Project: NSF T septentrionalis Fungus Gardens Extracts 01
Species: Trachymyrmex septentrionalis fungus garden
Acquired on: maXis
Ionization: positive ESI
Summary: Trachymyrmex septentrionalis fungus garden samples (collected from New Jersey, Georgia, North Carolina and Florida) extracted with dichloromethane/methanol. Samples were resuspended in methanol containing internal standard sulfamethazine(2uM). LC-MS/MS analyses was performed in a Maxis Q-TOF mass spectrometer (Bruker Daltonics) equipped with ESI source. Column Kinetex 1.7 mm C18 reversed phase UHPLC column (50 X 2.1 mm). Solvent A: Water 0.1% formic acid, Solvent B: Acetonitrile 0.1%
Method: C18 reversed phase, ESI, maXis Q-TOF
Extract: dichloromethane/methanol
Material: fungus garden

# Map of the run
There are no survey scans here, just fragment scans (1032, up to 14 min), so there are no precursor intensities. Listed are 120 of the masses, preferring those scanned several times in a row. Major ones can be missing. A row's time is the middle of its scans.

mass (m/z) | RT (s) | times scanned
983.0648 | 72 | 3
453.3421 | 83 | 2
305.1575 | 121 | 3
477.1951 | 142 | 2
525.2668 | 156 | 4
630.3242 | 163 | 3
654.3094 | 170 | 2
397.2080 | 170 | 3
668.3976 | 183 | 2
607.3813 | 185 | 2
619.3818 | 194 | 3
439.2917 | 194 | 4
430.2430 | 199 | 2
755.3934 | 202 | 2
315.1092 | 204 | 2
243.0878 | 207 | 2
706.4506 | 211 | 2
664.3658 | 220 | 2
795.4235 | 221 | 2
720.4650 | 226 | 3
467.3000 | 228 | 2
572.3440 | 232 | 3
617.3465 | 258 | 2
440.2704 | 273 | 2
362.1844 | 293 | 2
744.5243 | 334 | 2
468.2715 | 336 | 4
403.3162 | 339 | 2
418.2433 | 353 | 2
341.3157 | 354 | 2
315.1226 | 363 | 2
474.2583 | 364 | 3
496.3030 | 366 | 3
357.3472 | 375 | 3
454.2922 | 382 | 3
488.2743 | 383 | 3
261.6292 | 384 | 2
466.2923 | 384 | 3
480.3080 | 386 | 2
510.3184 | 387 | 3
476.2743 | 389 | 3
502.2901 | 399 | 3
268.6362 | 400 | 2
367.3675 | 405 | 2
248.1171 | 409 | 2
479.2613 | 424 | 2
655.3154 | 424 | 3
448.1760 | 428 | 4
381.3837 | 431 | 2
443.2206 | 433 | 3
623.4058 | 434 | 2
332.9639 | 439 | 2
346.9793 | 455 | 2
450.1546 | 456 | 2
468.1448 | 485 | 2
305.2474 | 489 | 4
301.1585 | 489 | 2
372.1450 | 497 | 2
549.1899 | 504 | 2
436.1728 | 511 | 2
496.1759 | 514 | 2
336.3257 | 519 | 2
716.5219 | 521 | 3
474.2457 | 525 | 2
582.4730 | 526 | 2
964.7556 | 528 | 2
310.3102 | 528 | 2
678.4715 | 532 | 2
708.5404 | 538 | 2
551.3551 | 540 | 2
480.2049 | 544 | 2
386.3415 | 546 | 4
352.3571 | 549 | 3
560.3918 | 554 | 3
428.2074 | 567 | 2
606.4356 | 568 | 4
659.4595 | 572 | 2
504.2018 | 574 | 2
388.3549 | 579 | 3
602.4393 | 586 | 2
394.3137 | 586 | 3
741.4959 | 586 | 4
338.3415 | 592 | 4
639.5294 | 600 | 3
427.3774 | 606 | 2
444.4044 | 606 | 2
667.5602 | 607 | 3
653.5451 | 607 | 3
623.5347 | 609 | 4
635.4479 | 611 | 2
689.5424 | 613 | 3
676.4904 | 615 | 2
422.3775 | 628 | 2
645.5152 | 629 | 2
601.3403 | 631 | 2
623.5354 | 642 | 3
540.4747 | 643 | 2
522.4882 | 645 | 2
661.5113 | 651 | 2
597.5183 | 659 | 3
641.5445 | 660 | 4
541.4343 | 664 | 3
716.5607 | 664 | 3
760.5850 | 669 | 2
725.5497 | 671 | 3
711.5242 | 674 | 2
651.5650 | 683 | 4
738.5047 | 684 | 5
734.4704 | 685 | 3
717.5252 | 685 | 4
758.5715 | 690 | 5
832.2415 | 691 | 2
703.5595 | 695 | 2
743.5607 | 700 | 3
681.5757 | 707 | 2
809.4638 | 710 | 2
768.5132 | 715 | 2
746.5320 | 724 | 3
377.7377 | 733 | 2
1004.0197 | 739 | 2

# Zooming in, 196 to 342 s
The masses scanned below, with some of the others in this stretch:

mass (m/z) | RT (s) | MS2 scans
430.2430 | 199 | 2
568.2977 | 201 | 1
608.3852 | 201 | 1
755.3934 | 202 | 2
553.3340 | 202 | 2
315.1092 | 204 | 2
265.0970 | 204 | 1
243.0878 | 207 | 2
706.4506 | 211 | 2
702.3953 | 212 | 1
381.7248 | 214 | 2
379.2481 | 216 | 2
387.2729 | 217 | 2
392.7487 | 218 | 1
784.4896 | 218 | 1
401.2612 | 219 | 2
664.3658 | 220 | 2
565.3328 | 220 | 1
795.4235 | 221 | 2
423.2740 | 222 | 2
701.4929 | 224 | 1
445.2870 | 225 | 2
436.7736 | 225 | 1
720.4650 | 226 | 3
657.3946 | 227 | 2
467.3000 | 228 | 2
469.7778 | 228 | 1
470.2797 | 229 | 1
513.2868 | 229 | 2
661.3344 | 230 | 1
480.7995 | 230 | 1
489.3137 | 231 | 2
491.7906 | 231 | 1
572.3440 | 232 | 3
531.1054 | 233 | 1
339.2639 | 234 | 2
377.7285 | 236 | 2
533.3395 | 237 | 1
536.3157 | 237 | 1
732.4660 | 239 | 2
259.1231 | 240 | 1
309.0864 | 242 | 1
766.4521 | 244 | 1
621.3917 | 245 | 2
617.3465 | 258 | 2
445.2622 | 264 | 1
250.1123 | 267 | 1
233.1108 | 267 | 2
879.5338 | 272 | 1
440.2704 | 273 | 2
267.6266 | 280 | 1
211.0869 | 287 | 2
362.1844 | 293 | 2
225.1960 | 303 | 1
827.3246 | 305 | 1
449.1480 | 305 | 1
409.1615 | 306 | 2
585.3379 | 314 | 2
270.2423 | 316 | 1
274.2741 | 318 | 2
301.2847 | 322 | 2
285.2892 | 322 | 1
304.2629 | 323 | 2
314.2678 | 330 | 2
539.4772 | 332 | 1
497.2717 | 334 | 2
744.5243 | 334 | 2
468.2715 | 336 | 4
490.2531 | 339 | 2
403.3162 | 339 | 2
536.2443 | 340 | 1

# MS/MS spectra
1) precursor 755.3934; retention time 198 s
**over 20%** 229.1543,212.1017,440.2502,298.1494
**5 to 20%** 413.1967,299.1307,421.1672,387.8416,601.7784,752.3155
C33H55N8O12+; most likely C33H54N8O12 as [M+H]+. No structure assigned. This scan alone may not settle the call. (p = 0.80)

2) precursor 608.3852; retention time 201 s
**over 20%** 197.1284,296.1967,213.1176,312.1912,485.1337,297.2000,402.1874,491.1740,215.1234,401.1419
Tentative composition C26H58NO14+. This scan alone may not settle the call. Much of the strong signal is not assigned to this ion.

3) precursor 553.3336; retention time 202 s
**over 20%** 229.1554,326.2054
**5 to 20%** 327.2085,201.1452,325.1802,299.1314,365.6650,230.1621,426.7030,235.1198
C26H45N6O7+; most likely C26H44N6O7 as [M+H]+. No structure assigned. (p = 0.91) Class: Polypeptides. This scan alone may not settle the call.

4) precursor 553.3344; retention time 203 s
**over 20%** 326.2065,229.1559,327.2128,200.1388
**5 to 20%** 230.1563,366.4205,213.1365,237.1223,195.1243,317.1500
Peaks explained: 326.2065 C16H28N3O4+, 317.1500 C17H21N2O4+, 237.1223 C12H17N2O3+, 200.1388 C9H18N3O2+, 195.1243 C9H15N4O+. Tentative composition C26H45N6O7+. (p = 0.58).
Structure candidates for C26H44N6O7 [M+H]+, most likely first: 0.08 CC(C)CC(NC(=O)C1CCCN1C(=O)C1CCCN1C(=O)C(NC(=O)C(N)CCC(N)=O)C(C)C)C(=O)O (in silico); 0.05 CCC(C)C(NC(=O)C(N)CC(N)=O)C(=O)N1CCCC1C(=O)N1CCCC1C(=O)NC(CC(C)C)C(=O)O; 0.87 something else

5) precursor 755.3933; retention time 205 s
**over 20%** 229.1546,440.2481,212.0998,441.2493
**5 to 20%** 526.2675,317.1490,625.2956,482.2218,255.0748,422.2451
C33H55N8O12+; most likely C33H54N8O12 as [M+H]+. No structure assigned. This scan alone may not settle the call. (p = 0.82)

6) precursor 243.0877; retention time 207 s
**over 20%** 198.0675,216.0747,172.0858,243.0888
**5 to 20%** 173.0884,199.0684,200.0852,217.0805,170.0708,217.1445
Mass differences fit CH3NO to 198.0675. Tentative composition C12H11N4O2+. This scan alone may not settle the call.

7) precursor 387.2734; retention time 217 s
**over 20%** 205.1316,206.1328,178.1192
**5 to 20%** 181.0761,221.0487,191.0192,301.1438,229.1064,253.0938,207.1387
Tentative composition C20H36N4NaO2+. This scan alone may not settle the call. (p = 0.76)

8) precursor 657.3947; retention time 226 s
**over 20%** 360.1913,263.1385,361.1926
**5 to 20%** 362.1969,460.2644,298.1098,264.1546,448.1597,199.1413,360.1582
Tentatively CC(C)C(N)C(=O)NC(C(=O)NC(C(=O)N1CCCC1C(=O)N1CCCC1C(=O)NC(Cc1ccccc1)C(=O)O)C(C)C)C(C)C or a related isomer (C34H52N6O7, [M+H]+). (p = 0.68) Class: Polypeptides. This scan alone may not settle the call.

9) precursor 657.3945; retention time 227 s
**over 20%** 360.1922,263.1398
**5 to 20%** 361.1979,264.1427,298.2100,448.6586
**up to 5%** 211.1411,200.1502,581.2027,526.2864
Assigned ions: 360.1922 C19H26N3O4+, 263.1398 C14H19N2O3+, 200.1502 C8H18N5O+. Tentatively CC(C)C(N)C(=O)NC(C(=O)NC(C(=O)N1CCCC1C(=O)N1CCCC1C(=O)NC(Cc1ccccc1)C(=O)O)C(C)C)C(C)C or a related isomer (C34H52N6O7, [M+H]+). (p = 0.66) Class: Polypeptides.

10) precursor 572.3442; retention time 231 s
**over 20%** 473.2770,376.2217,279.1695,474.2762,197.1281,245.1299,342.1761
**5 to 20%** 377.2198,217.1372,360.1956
Tentative composition C30H46N5O6+. This scan alone may not settle the call. (p = 0.69)

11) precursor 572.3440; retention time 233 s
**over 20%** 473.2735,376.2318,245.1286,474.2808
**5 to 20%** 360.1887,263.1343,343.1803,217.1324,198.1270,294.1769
Tentative composition C30H46N5O6+. This scan alone may not settle the call. (p = 0.69)

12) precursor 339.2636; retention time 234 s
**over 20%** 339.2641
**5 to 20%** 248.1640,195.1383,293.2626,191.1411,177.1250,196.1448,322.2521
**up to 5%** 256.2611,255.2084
Tentative composition C19H35N2O3+.

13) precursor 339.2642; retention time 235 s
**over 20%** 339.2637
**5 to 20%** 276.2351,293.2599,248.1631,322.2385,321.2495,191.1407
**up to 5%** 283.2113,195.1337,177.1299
Mass differences fit NH3 to 322.2385, CH2O2 to 293.2599. Tentative composition C19H35N2O3+.

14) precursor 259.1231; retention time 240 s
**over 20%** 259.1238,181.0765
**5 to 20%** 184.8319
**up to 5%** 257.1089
Mass differences fit C6H6 to 181.0765. Tentative composition C18H15N2+. (p = 0.59).
Structure candidates for C18H14N2 [M+H]+, most likely first: 0.11 1,1-diphenyl-N-pyridin-4-ylmethanimine, c1ccc(C(=Nc2ccncc2)c2ccccc2)cc1; 0.89 something else

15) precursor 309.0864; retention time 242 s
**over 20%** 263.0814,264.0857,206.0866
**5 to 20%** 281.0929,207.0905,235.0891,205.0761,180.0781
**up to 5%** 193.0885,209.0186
Mass differences fit CH2O2 to 263.0814. Tentative composition C17H13N2O4+. The call may need more than this one scan. (p = 0.79).
Structure candidates for C17H12N2O4 [M+H]+, most likely first: 0.31 Flazin, O=C(O)c1cc2c([nH]c3ccccc32)c(-c2ccc(CO)o2)n1; 0.06 Chaetominedione, O=c1[nH]c(=O)c(-c2ccc(CO)o2)c2[nH]c3ccccc3cc1-2; 0.03 O=C(O)CN1C(=O)c2ccccc2N2C(=O)c3ccccc3C12; 0.60 something else

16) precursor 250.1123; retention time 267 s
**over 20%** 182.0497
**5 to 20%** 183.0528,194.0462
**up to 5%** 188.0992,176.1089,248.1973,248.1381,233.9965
Mass differences fit C5H8 to 182.0497.

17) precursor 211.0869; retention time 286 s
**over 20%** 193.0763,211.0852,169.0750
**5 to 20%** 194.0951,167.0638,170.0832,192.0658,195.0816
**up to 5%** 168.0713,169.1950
Neutral losses: H2O (water) to 193.0763. C13H10N2O, seen as [M+H]+. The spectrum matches 1-acetyl beta carboline, c12[nH]c3ccccc3c1ccnc2C(C)=O (MSI level 2). Class: Alkaloids and derivatives > Harmala alkaloids.

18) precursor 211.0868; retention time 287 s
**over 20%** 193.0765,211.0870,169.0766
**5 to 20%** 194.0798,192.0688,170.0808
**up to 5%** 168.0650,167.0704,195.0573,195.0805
Mass differences fit H2O to 193.0765, C2H2O to 169.0766. Fragment formulas: 193.0765 C13H9N2+, 169.0766 C11H9N2+. [M+H]+ of C13H10N2O; best candidate, uncertain: 1-acetyl beta carboline, CC(=O)c1nccc2c1[nH]c1ccccc12. (p = 0.70).
Structure candidates for C13H10N2O [M+H]+, most likely first: 0.70 1-acetyl beta carboline, CC(=O)c1nccc2c1[nH]c1ccccc12; 0.05 1-(3H-benzo[e]benzimidazol-2-yl)ethanone, CC(=O)c1nc2c(ccc3ccccc32)[nH]1; 0.25 something else

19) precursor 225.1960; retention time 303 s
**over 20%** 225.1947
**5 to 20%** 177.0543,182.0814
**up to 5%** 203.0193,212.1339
Tentative composition C13H25N2O+.

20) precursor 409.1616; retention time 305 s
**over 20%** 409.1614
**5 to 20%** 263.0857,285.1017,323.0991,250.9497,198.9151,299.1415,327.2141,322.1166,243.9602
Tentative composition C22H26NaO6+. This ion alone may not settle the call.

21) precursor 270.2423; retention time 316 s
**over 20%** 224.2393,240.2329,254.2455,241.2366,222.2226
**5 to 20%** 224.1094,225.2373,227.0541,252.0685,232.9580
Mass differences fit CH2O to 240.2329. Tentative composition C16H32NO2+. This ion alone may not settle the call.

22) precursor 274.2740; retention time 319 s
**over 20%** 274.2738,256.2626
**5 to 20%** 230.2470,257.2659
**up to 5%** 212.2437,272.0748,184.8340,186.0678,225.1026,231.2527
Mass differences fit H2O to 256.2626. C16H36NO2+; most likely C16H35NO2 as [M+H]+. No structure assigned. This scan alone may not settle the call. (p = 0.83).
Structure candidates for C16H35NO2 [M+H]+, most likely first: 0.16 Lauryldiethanolamine, CCCCCCCCCCCCN(CCO)CCO; 0.84 something else

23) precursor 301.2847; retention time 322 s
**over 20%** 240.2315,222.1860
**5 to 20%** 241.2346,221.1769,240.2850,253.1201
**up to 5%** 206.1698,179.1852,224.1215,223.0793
Tentatively lauramidopropyl dimethylamine oxide, CCCCCCCCCCCC(=O)NCCC[N+](C)(C)[O-] or a related isomer (C17H36N2O2, [M+H]+). (p = 0.65)

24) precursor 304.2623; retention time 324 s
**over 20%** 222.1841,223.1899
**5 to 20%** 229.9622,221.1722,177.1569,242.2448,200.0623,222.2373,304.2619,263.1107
Ranked ion formulas (unconfirmed): C20H34NO+ 0.11.

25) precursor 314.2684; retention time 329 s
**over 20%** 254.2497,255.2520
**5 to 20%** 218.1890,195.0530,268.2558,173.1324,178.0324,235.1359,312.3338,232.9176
The ion is C18H36NO3+.

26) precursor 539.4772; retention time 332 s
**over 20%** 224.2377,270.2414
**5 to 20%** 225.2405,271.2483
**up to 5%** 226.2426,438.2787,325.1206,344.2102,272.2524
Assigned ions: 270.2414 C16H32NO2+, 224.2377 C15H30N+. The ion is C32H63N2O4+. (p = 1.00).
Structure candidates for C16H31NO2 [2M+H]+, most likely first: 0.19 2-aminohexadec-9-enoic acid, CCCCCCC=CCCCCCCC(N)C(=O)O; 0.10 6-decylpiperidine-2-carboxylic acid, CCCCCCCCCCC1CCCC(C(=O)O)N1; 0.06 1-aminocyclopentadecane-1-carboxylic acid, NC1(C(=O)O)CCCCCCCCCCCCCC1; 0.03 CCCCCCCCCCCC1CCC(C(=O)O)N1 (in silico); 0.62 something else

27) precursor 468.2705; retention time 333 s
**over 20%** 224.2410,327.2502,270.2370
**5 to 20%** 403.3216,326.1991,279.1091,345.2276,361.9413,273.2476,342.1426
Mass differences fit C2H8NO4P to 327.2502. Tentative composition C21H43NO8P+. This scan alone may not settle the call. Much of the strong signal is not assigned to this ion.

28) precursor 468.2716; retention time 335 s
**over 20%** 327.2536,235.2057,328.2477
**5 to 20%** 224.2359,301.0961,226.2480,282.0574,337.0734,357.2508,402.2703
Mass differences fit C2H8NO4P to 327.2536. Fragment formulas: 328.2477 C18H34NO4+, 327.2536 C19H35O4+, 235.2057 C16H27O+. Tentatively the lipid PE 16:0 (C21H42NO8P, [M+H]+). (p = 0.58)

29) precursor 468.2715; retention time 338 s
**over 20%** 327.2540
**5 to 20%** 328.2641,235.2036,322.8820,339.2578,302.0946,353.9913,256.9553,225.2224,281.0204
Mass differences fit C2H8NO4P to 327.2540. Tentative composition C21H43NO8P+. (p = 0.84) Class: Glycerophospholipids.

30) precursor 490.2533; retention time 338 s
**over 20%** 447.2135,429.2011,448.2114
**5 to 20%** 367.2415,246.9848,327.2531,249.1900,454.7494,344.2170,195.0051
Appears at about the same time as scan 28, and together they fit one molecule, C21H42NO8P, as [M+H]+ there and [M+Na]+ here. So this ion is probably C21H42NNaO8P+.

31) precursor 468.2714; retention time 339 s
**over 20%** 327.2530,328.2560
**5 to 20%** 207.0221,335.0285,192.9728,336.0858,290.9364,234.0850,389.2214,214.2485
Mass differences fit C2H8NO4P to 327.2530. Tentative composition C21H43NO8P+.

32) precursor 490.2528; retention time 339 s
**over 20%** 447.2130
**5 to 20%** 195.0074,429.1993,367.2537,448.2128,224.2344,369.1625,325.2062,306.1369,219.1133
Elutes with scan 28, and together they fit one molecule, C21H42NO8P, as [M+H]+ there and [M+Na]+ here. The ion is then C21H42NNaO8P+.

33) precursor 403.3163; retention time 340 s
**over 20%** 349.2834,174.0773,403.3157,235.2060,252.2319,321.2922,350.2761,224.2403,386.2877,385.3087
Mass differences fit 3 H2O to 349.2834. Tentative composition C21H43N2O5+. This scan alone may not settle the call.

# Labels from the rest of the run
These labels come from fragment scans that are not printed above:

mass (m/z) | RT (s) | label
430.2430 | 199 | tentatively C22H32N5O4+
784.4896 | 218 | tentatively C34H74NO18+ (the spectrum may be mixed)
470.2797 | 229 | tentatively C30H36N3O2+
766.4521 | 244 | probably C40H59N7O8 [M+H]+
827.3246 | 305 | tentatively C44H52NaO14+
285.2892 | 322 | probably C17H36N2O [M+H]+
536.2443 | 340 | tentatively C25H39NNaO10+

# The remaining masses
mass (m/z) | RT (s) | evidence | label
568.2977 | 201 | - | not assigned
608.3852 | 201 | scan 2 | tentatively C26H58NO14+ (the spectrum may be mixed)
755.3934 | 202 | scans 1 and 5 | probably C33H54N8O12 [M+H]+
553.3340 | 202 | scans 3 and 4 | probably C26H44N6O7 [M+H]+
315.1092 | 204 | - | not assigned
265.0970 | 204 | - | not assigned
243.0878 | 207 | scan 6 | tentatively C12H11N4O2+
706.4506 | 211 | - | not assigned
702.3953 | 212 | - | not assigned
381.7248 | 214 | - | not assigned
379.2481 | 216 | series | probably a PEG-type polymer or detergent, one of a series with steps of C2H4O
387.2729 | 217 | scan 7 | tentatively C20H36N4NaO2+
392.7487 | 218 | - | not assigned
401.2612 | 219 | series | probably a PEG-type polymer or detergent, one of a series with steps of C2H4O
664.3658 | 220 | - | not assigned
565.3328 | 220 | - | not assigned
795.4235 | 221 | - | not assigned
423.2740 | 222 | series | probably a PEG-type polymer or detergent, one of a series with steps of C2H4O
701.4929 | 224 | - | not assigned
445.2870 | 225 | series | probably a PEG-type polymer or detergent, one of a series with steps of C2H4O
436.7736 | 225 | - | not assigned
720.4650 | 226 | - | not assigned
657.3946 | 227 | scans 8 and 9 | tentatively CC(C)C(N)C(=O)NC(C(=O)NC(C(=O)N1CCCC1C(=O)N1CCCC1C(=O)NC(Cc1ccccc1)C(=O)O)C(C)C)C(C)C or an isomer, C34H52N6O7 [M+H]+
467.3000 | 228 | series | probably a PEG-type polymer or detergent, one of a series with steps of C2H4O
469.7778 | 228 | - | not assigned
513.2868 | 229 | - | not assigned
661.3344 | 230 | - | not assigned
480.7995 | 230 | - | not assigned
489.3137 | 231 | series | probably a PEG-type polymer or detergent, one of a series with steps of C2H4O
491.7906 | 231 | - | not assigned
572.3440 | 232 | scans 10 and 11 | tentatively C30H46N5O6+
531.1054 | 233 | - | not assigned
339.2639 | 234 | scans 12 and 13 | tentatively C19H35N2O3+
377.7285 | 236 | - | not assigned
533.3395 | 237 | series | probably a PEG-type polymer or detergent, one of a series with steps of C2H4O
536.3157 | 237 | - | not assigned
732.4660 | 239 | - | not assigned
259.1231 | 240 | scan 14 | tentatively C18H15N2+
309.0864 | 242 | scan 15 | tentatively C17H13N2O4+
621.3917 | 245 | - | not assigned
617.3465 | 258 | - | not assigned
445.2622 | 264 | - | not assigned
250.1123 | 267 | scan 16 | not assigned
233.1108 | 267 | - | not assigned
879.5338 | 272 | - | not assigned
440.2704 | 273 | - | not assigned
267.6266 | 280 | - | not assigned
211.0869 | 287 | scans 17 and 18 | putatively 1-acetyl beta carboline, C13H10N2O [M+H]+
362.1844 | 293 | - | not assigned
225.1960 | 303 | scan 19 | tentatively C13H25N2O+
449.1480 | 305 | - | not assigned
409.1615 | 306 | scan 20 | tentatively C22H26NaO6+
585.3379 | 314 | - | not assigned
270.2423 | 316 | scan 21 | tentatively C16H32NO2+
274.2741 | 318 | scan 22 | probably C16H35NO2 [M+H]+
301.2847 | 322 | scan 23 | tentatively lauramidopropyl dimethylamine oxide or an isomer, C17H36N2O2 [M+H]+, usually a lab contaminant
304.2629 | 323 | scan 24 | not assigned
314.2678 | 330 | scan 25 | probably C18H36NO3+
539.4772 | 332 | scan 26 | C32H63N2O4+
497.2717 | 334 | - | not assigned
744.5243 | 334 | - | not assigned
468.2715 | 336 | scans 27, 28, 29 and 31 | tentatively PE 16:0, C21H42NO8P [M+H]+
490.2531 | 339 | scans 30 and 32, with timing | probably [M+Na]+ of the molecule that gives 468.2715 (tentatively PE 16:0)
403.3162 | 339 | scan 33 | tentatively C21H43N2O5+

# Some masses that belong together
- At 336 s, 2 masses probably come from one molecule, tentatively PE 16:0 (C21H42NO8P): 468.2715 [M+H]+ and 490.2531 [M+Na]+.